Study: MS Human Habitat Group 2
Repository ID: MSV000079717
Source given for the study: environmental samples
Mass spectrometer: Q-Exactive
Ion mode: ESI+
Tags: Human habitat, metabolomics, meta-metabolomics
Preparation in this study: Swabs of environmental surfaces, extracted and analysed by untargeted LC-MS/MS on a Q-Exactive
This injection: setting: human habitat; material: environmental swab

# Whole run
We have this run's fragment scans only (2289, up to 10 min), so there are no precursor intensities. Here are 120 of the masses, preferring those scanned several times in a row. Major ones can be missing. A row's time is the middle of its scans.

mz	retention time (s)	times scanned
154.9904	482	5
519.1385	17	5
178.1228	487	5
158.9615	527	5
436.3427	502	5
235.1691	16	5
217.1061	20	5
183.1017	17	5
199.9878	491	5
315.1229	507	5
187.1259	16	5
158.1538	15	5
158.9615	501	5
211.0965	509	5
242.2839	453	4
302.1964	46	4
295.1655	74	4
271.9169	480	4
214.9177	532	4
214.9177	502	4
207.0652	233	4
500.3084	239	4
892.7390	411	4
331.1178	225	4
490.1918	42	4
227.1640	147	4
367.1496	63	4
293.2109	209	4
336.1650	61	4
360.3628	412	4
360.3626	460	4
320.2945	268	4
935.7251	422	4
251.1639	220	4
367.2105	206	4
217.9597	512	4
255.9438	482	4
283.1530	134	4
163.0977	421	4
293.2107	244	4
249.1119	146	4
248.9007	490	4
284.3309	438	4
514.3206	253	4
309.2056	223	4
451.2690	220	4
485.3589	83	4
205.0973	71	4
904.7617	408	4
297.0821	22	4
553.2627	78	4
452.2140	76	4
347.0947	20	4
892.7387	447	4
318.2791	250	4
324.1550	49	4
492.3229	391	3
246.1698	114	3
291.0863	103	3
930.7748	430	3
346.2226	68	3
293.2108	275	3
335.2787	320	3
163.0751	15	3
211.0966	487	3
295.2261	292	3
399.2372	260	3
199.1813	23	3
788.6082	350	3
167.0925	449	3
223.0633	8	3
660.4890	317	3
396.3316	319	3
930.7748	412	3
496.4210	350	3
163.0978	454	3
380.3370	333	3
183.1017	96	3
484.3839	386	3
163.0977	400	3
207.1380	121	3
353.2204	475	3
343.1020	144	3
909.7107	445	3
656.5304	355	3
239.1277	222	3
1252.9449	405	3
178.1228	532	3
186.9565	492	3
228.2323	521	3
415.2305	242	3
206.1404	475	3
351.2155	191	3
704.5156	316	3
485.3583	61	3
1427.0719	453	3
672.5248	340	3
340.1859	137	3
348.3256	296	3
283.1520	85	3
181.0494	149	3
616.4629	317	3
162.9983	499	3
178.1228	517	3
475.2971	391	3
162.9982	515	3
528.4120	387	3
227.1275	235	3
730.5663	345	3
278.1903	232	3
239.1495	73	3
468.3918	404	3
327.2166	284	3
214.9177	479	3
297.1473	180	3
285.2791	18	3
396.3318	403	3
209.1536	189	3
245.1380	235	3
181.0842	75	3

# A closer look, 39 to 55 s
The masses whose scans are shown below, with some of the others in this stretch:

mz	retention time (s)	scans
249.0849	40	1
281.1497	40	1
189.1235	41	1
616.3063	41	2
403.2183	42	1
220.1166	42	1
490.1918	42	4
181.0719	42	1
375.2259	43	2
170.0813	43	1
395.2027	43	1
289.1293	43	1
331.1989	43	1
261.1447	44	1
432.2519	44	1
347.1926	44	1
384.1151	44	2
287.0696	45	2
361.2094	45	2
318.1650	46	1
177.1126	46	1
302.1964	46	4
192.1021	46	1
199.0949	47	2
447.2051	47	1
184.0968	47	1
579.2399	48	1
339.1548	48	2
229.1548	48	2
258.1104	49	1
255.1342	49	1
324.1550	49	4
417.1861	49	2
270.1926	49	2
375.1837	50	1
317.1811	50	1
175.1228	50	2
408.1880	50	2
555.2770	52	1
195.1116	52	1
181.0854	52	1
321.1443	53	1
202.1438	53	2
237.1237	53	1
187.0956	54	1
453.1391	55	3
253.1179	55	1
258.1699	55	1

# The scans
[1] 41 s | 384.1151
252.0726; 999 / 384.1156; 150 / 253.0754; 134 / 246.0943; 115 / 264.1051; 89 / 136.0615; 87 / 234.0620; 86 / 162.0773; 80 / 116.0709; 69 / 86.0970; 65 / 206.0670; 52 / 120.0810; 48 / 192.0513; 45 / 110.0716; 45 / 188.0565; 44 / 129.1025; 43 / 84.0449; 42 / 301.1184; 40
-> Formula C14H17N5O8, ion [M+H]+. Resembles S-N6-succinyladenosine (O=C(O)CC(Nc1ncnc2c1ncn2C1OC(CO)C(O)C1O)C(=O)O) but not peak for peak; possibly an isomer.
Annotated peaks: 162.0773: C7H8N5+; 188.0565: C8H6N5O+; 252.0726: C9H10N5O4+; 384.1156: C14H18N5O8+ (precursor)

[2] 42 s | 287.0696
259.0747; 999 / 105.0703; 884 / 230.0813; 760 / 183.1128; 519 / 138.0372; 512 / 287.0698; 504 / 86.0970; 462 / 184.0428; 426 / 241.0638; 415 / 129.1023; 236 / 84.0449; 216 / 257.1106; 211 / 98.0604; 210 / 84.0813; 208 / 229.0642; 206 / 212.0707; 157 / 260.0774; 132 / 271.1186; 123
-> Likely formula C11H14N2O5S ([M+H]+, ion C11H15N2O5S+).
Annotated peaks: 84.0449: C4H6NO+; 84.0813: C5H10N+; 86.0970: C5H12N+; 98.0604: C5H8NO+; 105.0703: C8H9+; 138.0372: C7H8NS+; 183.1128: C9H15N2O2+; 184.0428: C8H10NO2S+; 229.0642: C9H13N2O3S+ (C2H2O2 lost); 241.0638: C10H13N2O3S+ (CH2O2 lost); 259.0747: C10H15N2O4S+ (CO lost); 287.0698: C11H15N2O5S+ (precursor)

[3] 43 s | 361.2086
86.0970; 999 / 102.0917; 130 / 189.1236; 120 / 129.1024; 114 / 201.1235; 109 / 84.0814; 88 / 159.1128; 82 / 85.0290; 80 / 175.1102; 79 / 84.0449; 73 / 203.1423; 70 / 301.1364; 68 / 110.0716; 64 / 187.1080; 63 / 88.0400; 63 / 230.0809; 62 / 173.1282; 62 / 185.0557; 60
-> Fragments with one fitting formula: 129.1024 C6H13N2O+, 102.0917 C5H12NO+, 88.0400 C3H6NO2+, 86.0970 C5H12N+, 85.0290 C4H5O2+, 84.0814 C5H10N+, 84.0449 C4H6NO+. Ranked ion formulas (unconfirmed): C15H29N4O6+ 0.14. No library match.

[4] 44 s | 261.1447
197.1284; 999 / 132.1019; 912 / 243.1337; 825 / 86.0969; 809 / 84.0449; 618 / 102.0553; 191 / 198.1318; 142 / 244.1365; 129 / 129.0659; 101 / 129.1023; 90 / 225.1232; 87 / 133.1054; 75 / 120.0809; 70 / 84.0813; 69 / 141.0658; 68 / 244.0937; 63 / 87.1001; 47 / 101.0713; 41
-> Likely formula C11H20N2O5 ([M+H]+, ion C11H21N2O5+). Likely class: Carboxylic acids and derivatives.
Structure candidates for C11H20N2O5 [M+H]+, most likely first: glutamylisoleucine, CCC(C)C(NC(=O)C(N)CCC(=O)O)C(=O)O 43%; Glu-Leu, CC(C)CC(NC(=O)C(N)CCC(=O)O)C(=O)O 3%; gamma-Glu-Ile, CCC(C)C(NC(=O)CCC(N)C(=O)O)C(=O)O 3%; none of these 51%
Annotated peaks: 84.0449: C4H6NO+; 84.0813: C5H10N+; 86.0969: C5H12N+; 101.0713: C4H9N2O+; 102.0553: C4H8NO2+; 120.0809: C8H10N+; 129.0659: C5H9N2O2+; 129.1023: C6H13N2O+; 132.1019: C6H14NO2+; 141.0658: C6H9N2O2+; 197.1284: C10H17N2O2+ (CH2O2 + H2O lost); 225.1232: C11H17N2O3+ (2 H2O lost); 243.1337: C11H19N2O4+ (H2O lost)

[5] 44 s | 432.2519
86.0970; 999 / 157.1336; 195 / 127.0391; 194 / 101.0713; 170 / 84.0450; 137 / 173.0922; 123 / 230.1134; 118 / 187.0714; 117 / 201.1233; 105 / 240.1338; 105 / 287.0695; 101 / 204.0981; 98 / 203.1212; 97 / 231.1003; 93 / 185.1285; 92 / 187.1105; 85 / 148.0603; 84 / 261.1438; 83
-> Fragments with one fitting formula: 173.0922 C7H13N2O3+, 157.1336 C8H17N2O+, 127.0391 C6H7O3+, 101.0713 C4H9N2O+, 86.0970 C5H12N+, 84.0450 C4H6NO+. Ranked ion formulas (unconfirmed): C20H38N3O5S+ 0.27. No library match.

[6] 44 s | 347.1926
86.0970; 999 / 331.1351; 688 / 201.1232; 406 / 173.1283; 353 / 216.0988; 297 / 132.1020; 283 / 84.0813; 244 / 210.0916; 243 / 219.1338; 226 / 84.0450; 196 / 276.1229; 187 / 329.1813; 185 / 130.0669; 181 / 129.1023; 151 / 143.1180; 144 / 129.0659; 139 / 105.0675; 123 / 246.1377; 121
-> Best ion formula, uncertain: C14H27N4O6+.
Structure candidates for C14H26N4O6 [M+H]+, most likely first: Gln-Ser-Leu, CC(C)CC(NC(=O)C(CO)NC(=O)C(N)CCC(N)=O)C(=O)O 14%; Gln-Ser-Ile, CCC(C)C(NC(=O)C(CO)NC(=O)C(N)CCC(N)=O)C(=O)O 10%; Gln-Ile-Ser, CCC(C)C(NC(=O)C(N)CCC(N)=O)C(=O)NC(CO)C(=O)O 4%; none of these 72%
Annotated peaks: 84.0450: C4H6NO+; 84.0813: C5H10N+; 86.0970: C5H12N+; 129.0659: C5H9N2O2+; 129.1023: C6H13N2O+; 132.1020: C6H14NO2+; 143.1180: C7H15N2O+; 173.1283: C8H17N2O2+; 201.1232: C9H17N2O3+; 216.0988: C8H14N3O4+; 219.1338: C9H19N2O4+; 329.1813: C14H25N4O5+ (H2O lost)

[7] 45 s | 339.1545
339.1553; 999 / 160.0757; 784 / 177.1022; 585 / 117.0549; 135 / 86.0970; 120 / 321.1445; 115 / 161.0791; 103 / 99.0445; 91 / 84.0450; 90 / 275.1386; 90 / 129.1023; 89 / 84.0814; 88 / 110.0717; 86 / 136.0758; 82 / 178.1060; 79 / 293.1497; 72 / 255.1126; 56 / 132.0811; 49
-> Likely formula C16H22N2O6 ([M+H]+, ion C16H23N2O6+).
Annotated peaks: 84.0450: C4H6NO+; 84.0814: C5H10N+; 86.0970: C5H12N+; 99.0445: C5H7O2+; 117.0549: C5H9O3+; 129.1023: C6H13N2O+; 132.0811: C9H10N+; 136.0758: C8H10NO+; 160.0757: C10H10NO+; 177.1022: C10H13N2O+; 255.1126: C15H15N2O2+; 275.1386: C15H19N2O3+ (CH2O2 + H2O lost); 293.1497: C15H21N2O4+ (CH2O2 lost); 321.1445: C16H21N2O5+ (H2O lost); 339.1553: C16H23N2O6+ (precursor)

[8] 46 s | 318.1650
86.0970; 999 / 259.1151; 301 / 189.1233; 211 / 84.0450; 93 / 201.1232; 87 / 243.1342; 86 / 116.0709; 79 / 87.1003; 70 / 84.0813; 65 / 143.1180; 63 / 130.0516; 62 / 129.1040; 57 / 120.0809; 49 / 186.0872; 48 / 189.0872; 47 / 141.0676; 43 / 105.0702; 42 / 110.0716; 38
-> Likely formula C13H23N3O6 ([M+H]+, ion C13H24N3O6+).
Structure candidates for C13H23N3O6 [M+H]+, most likely first: gamma-Glu-Leu-Gly, CC(C)CC(NC(=O)CCC(N)C(=O)O)C(=O)NCC(=O)O 21%; Leu-Gly-Glu, CC(C)CC(N)C(=O)NCC(=O)NC(CCC(=O)O)C(=O)O 3%; none of these 76%
Annotated peaks: 84.0450: C4H6NO+; 84.0813: C5H10N+; 86.0970: C5H12N+; 105.0702: C8H9+; 116.0709: C5H10NO2+; 120.0809: C8H10N+; 143.1180: C7H15N2O+; 186.0872: C7H12N3O3+; 189.0872: C7H13N2O4+; 189.1233: C8H17N2O3+; 201.1232: C9H17N2O3+; 243.1342: C11H19N2O4+ (C2H5NO2 lost)

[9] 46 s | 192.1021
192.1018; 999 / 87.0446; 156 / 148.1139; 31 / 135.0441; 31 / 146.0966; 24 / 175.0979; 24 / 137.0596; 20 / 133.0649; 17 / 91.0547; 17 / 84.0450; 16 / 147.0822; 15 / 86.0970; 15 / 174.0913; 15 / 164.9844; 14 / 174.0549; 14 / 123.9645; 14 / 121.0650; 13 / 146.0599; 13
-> Composition C11H14NO2+; not identified further.
Annotated peaks: 84.0450: C4H6NO+; 87.0446: C4H7O2+; 91.0547: C7H7+; 121.0650: C8H9O+ (C3H5NO lost); 133.0649: C9H9O+ (C2H5NO lost); 135.0441: C8H7O2+ (C3H7N lost); 137.0596: C8H9O2+ (C3H5N lost); 146.0599: C9H8NO+ (C2H6O lost); 146.0966: C10H12N+ (CH2O2 lost); 174.0913: C11H12NO+ (H2O lost); 192.1018: C11H14NO2+ (precursor)

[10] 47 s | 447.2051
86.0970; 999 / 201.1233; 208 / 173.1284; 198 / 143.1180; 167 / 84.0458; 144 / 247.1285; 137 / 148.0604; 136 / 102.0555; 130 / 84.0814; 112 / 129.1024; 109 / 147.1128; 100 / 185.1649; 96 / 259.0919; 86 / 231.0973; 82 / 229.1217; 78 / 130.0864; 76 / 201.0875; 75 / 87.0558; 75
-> Likely formula C18H30N4O9 ([M+H]+, ion C18H31N4O9+).
Annotated peaks: 84.0814: C5H10N+; 86.0970: C5H12N+; 87.0558: C3H7N2O+; 102.0555: C4H8NO2+; 129.1024: C6H13N2O+; 130.0864: C6H12NO2+; 143.1180: C7H15N2O+; 147.1128: C6H15N2O2+; 148.0604: C5H10NO4+; 173.1284: C8H17N2O2+; 185.1649: C10H21N2O+; 201.0875: C8H13N2O4+; 201.1233: C9H17N2O3+; 229.1217: C15H17O2+; 231.0973: C9H15N2O5+; 247.1285: C10H19N2O5+; 259.0919: C10H15N2O6+

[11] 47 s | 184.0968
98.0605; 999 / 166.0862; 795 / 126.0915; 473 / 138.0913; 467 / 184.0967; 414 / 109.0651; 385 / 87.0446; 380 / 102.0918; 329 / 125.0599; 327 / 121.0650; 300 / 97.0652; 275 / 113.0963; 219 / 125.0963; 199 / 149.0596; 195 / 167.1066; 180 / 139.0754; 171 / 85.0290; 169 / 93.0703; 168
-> Composition C9H14NO3+; not identified further.
Annotated peaks: 85.0290: C4H5O2+ (C5H9NO lost); 87.0446: C4H7O2+ (C5H7NO lost); 93.0703: C7H9+ (C2H5NO3 lost); 97.0652: C6H9O+ (C3H5NO2 lost); 98.0605: C5H8NO+ (C4H6O2 lost); 102.0918: C5H12NO+ (C4H2O2 lost); 109.0651: C7H9O+ (C2H5NO2 lost); 113.0963: C7H13O+ (C2HNO2 lost); 121.0650: C8H9O+ (CH5NO2 lost); 125.0599: C7H9O2+ (C2H5NO lost); 125.0963: C8H13O+ (CHNO2 lost); 126.0915: C7H12NO+ (C2H2O2 lost); 138.0913: C8H12NO+ (CH2O2 lost); 139.0754: C8H11O2+ (CH3NO lost); 149.0596: C9H9O2+ (H2O + NH3 lost); 166.0862: C9H12NO2+ (H2O lost); 184.0967: C9H14NO3+ (precursor)

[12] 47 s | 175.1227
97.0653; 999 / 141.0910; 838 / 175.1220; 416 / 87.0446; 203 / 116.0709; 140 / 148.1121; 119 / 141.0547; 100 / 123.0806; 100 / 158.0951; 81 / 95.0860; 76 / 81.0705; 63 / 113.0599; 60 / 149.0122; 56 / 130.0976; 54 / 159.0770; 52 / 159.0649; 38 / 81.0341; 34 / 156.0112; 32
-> Best ion formula, uncertain: C11H15N2+. Much of the strong signal is not assigned to this ion.

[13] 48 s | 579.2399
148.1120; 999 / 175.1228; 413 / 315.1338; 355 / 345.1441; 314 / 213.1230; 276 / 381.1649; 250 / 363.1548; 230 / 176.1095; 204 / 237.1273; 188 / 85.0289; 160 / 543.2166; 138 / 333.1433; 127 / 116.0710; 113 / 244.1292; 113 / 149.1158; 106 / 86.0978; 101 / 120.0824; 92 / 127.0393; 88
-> Fragments with one fitting formula: 148.1120 C10H14N+, 127.0393 C6H7O3+, 116.0710 C5H10NO2+, 85.0289 C4H5O2+. No confident formula. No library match.

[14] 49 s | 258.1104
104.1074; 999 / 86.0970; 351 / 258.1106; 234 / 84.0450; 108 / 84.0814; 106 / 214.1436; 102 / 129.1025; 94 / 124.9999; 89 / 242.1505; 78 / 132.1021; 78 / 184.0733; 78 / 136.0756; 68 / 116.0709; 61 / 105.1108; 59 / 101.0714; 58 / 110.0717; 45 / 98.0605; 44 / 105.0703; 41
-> Best ion formula, uncertain: C8H21NO6P+. Likely class: Glycerophospholipids.
Annotated peaks: 84.0450: C4H6NO+; 84.0814: C5H10N+; 86.0970: C5H12N+; 98.0605: C5H8NO+; 104.1074: C5H14NO+; 105.0703: C8H9+; 116.0709: C5H10NO2+; 124.9999: C2H6O4P+; 132.1021: C6H14NO2+; 136.0756: C8H10NO+; 184.0733: C5H15NO4P+ (C3H6O2 lost); 258.1106: C8H21NO6P+ (precursor)

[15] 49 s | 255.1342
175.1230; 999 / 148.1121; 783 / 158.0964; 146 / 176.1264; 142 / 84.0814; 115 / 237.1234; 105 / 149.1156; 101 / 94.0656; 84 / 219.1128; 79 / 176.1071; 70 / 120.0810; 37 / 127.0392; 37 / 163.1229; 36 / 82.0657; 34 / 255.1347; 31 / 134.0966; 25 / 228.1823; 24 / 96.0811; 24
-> [M+H]+ of C12H18N2O4; best candidate, uncertain: pyrraline, NC(CCCCn1c(C=O)ccc1CO)C(=O)O.
Structure candidates for C12H18N2O4 [M+H]+, most likely first: pyrraline, NC(CCCCn1c(C=O)ccc1CO)C(=O)O 69%; NC(CCCCc1cc(CO)[nH]c1C=O)C(=O)O 4%; none of these 27%
Annotated peaks: 84.0814: C5H10N+; 94.0656: C6H8N+; 148.1121: C10H14N+; 158.0964: C11H12N+; 175.1230: C11H15N2+ (CH4O4 lost); 176.1071: C11H14NO+ (CH5NO3 lost); 219.1128: C12H15N2O2+ (2 H2O lost); 237.1234: C12H17N2O3+ (H2O lost); 255.1347: C12H19N2O4+ (precursor)

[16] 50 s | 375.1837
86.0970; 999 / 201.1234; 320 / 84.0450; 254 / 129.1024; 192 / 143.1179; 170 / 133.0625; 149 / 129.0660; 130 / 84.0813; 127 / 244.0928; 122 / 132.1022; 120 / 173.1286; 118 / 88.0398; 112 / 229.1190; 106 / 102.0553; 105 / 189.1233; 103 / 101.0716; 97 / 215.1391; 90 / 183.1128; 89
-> Fragments with one fitting formula: 173.1286 C8H17N2O2+, 143.1179 C7H15N2O+, 132.1022 C6H14NO2+, 129.1024 C6H13N2O+, 129.0660 C5H9N2O2+, 102.0553 C4H8NO2+, 101.0716 C4H9N2O+, 88.0398 C3H6NO2+, 86.0970 C5H12N+, 84.0813 C5H10N+, 84.0450 C4H6NO+. No confident formula. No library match.

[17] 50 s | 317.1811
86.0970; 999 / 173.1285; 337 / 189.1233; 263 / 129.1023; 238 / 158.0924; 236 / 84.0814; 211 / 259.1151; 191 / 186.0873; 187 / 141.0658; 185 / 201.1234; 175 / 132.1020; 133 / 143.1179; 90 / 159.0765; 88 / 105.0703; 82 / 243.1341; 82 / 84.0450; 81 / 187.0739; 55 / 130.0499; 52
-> Likely formula C13H24N4O5 ([M+H]+, ion C13H25N4O5+).
Structure candidates for C13H24N4O5 [M+H]+, most likely first: Gln-Gly-Leu, CC(C)CC(NC(=O)CNC(=O)C(N)CCC(N)=O)C(=O)O 5%; Gln-Gly-Ile, CCC(C)C(NC(=O)CNC(=O)C(N)CCC(N)=O)C(=O)O 5%; none of these 90%
Annotated peaks: 84.0450: C4H6NO+; 84.0814: C5H10N+; 86.0970: C5H12N+; 105.0703: C8H9+; 129.1023: C6H13N2O+; 130.0499: C5H8NO3+; 132.1020: C6H14NO2+; 141.0658: C6H9N2O2+; 143.1179: C7H15N2O+; 158.0924: C6H12N3O2+; 159.0765: C6H11N2O3+; 173.1285: C8H17N2O2+; 186.0873: C7H12N3O3+; 189.1233: C8H17N2O3+; 201.1234: C9H17N2O3+; 243.1341: C11H19N2O4+ (C2H6N2O lost); 259.1151: C10H17N3O5+•

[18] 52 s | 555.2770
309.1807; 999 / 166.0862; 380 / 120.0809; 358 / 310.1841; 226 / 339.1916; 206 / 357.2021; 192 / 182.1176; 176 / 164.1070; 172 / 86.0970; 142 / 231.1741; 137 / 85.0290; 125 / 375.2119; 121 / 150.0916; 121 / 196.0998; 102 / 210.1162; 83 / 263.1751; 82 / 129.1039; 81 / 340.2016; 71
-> Fragments with one fitting formula: 150.0916 C9H12NO+, 120.0809 C8H10N+, 86.0970 C5H12N+, 85.0290 C4H5O2+. No confident formula. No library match.

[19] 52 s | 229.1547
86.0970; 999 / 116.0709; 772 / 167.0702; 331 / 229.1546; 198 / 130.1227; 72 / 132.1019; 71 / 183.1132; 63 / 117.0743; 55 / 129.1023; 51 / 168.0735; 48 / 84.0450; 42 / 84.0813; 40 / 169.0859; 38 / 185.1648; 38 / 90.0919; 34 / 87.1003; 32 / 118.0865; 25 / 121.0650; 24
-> Likely formula C11H20N2O3 ([M+H]+, ion C11H21N2O3+). Likely class: Carboxylic acids and derivatives.
Structure candidates for C11H20N2O3 [M+H]+, most likely first: Leucylproline, CC(C)CC(N)C(=O)N1CCCC1C(=O)O 9%; H-Ile-Pro-OH, CCC(C)C(N)C(=O)N1CCCC1C(=O)O 3%; none of these 88%
Annotated peaks: 84.0450: C4H6NO+; 84.0813: C5H10N+; 86.0970: C5H12N+; 116.0709: C5H10NO2+; 129.1023: C6H13N2O+; 130.1227: C7H16NO+ (C4H5NO2 lost); 132.1019: C6H14NO2+ (C5H7NO lost); 183.1132: C9H15N2O2+ (C2H6O lost); 229.1546: C11H21N2O3+ (precursor)

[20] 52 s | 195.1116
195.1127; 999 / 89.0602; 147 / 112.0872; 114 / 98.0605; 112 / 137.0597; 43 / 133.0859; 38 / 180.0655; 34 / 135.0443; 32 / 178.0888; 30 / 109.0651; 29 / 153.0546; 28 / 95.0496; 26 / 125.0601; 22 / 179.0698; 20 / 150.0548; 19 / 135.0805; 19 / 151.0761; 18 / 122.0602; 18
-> Composition C10H15N2O2+; not identified further.
Annotated peaks: 95.0496: C6H7O+; 98.0605: C5H8NO+ (C5H7NO lost); 109.0651: C7H9O+ (C3H6N2O lost); 122.0602: C7H8NO+ (C3H7NO lost); 125.0601: C7H9O2+ (C3H6N2 lost); 135.0443: C8H7O2+ (C2H8N2 lost); 135.0805: C9H11O+ (CH4N2O lost); 137.0597: C8H9O2+ (C2H6N2 lost); 150.0548: C8H8NO2+ (C2H7N lost); 151.0761: C9H11O2+ (CH4N2 lost); 195.1127: C10H15N2O2+ (precursor)

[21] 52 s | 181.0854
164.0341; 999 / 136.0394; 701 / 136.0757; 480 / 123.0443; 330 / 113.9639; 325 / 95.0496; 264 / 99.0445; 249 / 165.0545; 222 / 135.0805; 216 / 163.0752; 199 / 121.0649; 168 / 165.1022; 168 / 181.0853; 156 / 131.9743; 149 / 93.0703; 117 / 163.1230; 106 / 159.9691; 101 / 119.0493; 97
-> Composition C10H13O3+; not identified further. Much of the strong signal is not assigned to this ion.

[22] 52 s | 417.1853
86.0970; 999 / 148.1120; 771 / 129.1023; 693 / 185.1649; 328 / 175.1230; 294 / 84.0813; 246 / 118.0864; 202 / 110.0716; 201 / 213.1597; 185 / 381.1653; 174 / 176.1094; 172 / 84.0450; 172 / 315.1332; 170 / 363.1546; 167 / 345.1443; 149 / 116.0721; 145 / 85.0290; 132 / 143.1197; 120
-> Precursor loses 2 H2O to 381.1653, 3 H2O to 363.1546. Fragments with one fitting formula: 148.1120 C10H14N+, 129.1023 C6H13N2O+, 118.0864 C5H12NO2+, 86.0970 C5H12N+, 85.0290 C4H5O2+, 84.0813 C5H10N+, 84.0450 C4H6NO+. Ranked ion formulas (unconfirmed): C18H29N2O9+ 0.09. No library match.

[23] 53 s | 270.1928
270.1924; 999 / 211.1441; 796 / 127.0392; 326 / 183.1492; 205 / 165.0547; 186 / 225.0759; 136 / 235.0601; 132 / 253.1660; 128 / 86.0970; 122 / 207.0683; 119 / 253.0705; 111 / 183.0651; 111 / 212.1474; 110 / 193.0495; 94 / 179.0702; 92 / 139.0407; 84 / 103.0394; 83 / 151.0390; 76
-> Precursor loses NH3 to 253.1660. Fragments with one fitting formula: 86.0970 C5H12N+. No confident formula. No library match.

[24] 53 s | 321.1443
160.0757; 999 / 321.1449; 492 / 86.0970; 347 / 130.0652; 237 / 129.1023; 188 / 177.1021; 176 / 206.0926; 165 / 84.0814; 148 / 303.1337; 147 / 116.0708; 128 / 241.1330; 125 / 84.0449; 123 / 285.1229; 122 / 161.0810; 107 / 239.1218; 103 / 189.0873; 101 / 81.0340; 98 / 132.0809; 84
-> Appears at about the same time as scan 7, and together they fit one molecule, C16H22N2O6, as [M+H]+ there and [M+H-H2O]+ here. The ion is then C16H21N2O5+.
Annotated peaks: 81.0340: C5H5O+; 84.0449: C4H6NO+; 84.0814: C5H10N+; 86.0970: C5H12N+; 116.0708: C5H10NO2+; 129.1023: C6H13N2O+; 130.0652: C9H8N+; 132.0809: C9H10N+; 160.0757: C10H10NO+; 177.1021: C10H13N2O+; 189.0873: C7H13N2O4+; 241.1330: C15H17N2O+ (CH4O4 lost); 285.1229: C16H17N2O3+ (2 H2O lost); 303.1337: C16H19N2O4+ (H2O lost); 321.1449: C16H21N2O5+ (precursor)

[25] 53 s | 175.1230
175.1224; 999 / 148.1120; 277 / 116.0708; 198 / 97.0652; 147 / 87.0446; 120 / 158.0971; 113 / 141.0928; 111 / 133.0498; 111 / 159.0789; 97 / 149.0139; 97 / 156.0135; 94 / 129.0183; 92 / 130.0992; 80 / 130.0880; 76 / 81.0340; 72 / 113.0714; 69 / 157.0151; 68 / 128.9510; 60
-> Best ion formula, uncertain: C11H15N2+. Possibly formed in the source.

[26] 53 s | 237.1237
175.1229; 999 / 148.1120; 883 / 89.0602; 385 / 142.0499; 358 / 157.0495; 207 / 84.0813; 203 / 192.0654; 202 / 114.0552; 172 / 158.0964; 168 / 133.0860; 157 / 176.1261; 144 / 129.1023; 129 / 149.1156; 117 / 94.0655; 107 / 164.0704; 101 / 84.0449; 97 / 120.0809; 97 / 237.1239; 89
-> Comes out with scan 15, and together they fit one molecule, C12H18N2O4, as [M+H]+ there and [M+H-H2O]+ here. The ion is then C12H17N2O3+.
Structure candidates for C12H18N2O4 [M+H-H2O]+, most likely first: pyrraline, NC(CCCCn1c(C=O)ccc1CO)C(=O)O 25%; none of these 75%
Annotated peaks: 84.0449: C4H6NO+; 84.0813: C5H10N+; 94.0655: C6H8N+; 114.0552: C5H8NO2+; 120.0809: C8H10N+; 129.1023: C6H13N2O+; 142.0499: C6H8NO3+ (C6H9N lost); 148.1120: C10H14N+ (C2H3NO3 lost); 158.0964: C11H12N+ (CH5NO3 lost); 164.0704: C9H10NO2+ (C3H7NO lost); 175.1229: C11H15N2+ (CH2O3 lost); 192.0654: C10H10NO3+ (C2H7N lost); 237.1239: C12H17N2O3+ (precursor)

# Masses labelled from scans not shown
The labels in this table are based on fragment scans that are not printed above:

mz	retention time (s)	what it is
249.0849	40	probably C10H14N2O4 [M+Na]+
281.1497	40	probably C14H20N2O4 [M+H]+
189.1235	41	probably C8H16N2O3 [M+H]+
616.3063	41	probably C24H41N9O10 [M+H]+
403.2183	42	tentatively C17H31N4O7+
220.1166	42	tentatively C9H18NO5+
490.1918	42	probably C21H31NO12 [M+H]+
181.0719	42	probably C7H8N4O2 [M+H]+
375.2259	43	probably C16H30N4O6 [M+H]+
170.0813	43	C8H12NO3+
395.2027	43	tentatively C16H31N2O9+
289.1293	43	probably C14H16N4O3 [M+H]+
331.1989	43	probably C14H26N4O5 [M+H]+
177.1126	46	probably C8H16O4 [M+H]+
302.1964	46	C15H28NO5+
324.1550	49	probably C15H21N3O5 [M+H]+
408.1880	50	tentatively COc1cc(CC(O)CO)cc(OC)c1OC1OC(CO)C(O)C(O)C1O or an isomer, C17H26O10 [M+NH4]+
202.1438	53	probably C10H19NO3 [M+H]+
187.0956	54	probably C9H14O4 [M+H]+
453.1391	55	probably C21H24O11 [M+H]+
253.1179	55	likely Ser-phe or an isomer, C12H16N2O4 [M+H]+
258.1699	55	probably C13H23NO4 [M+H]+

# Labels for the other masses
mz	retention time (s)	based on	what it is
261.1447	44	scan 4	probably C11H20N2O5 [M+H]+
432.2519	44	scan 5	unknown
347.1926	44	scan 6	tentatively C14H27N4O6+
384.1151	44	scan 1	tentatively S-N6-succinyladenosine or an isomer, C14H17N5O8 [M+H]+
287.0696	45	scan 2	probably C11H14N2O5S [M+H]+
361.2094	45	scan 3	unknown
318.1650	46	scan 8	probably C13H23N3O6 [M+H]+
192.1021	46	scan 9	C11H14NO2+
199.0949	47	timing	probably [M+Na]+ of the molecule that gives 177.1126 (C8H16O4)
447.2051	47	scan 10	probably C18H30N4O9 [M+H]+
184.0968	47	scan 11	C9H14NO3+
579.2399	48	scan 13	unknown
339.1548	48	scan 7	probably C16H22N2O6 [M+H]+
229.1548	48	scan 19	probably C11H20N2O3 [M+H]+
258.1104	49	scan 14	tentatively C8H21NO6P+
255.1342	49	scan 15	tentatively pyrraline, C12H18N2O4 [M+H]+
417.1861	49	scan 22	unknown
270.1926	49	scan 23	unknown
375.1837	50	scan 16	unknown
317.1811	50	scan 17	probably C13H24N4O5 [M+H]+
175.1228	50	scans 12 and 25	tentatively C11H15N2+ (the spectrum may be mixed)
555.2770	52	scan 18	unknown
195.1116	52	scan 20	C10H15N2O2+
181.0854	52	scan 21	probably C10H13O3+ (the spectrum may be mixed)
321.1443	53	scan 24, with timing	probably [M+H-H2O]+ of the molecule that gives 339.1548 (C16H22N2O6)
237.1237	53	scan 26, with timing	probably [M+H-H2O]+ of the molecule that gives 255.1342 (tentatively pyrraline)

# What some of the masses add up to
- At 46 s, 2 masses probably come from one molecule, C8H16O4: 177.1126 [M+H]+ and 199.0949 [M+Na]+.
- At 48 s, 2 masses probably come from one molecule, C16H22N2O6: 339.1548 [M+H]+ and 321.1443 [M+H-H2O]+.
- At 49 s, 2 masses probably come from one molecule, tentatively pyrraline (C12H18N2O4): 255.1342 [M+H]+ and 237.1237 [M+H-H2O]+.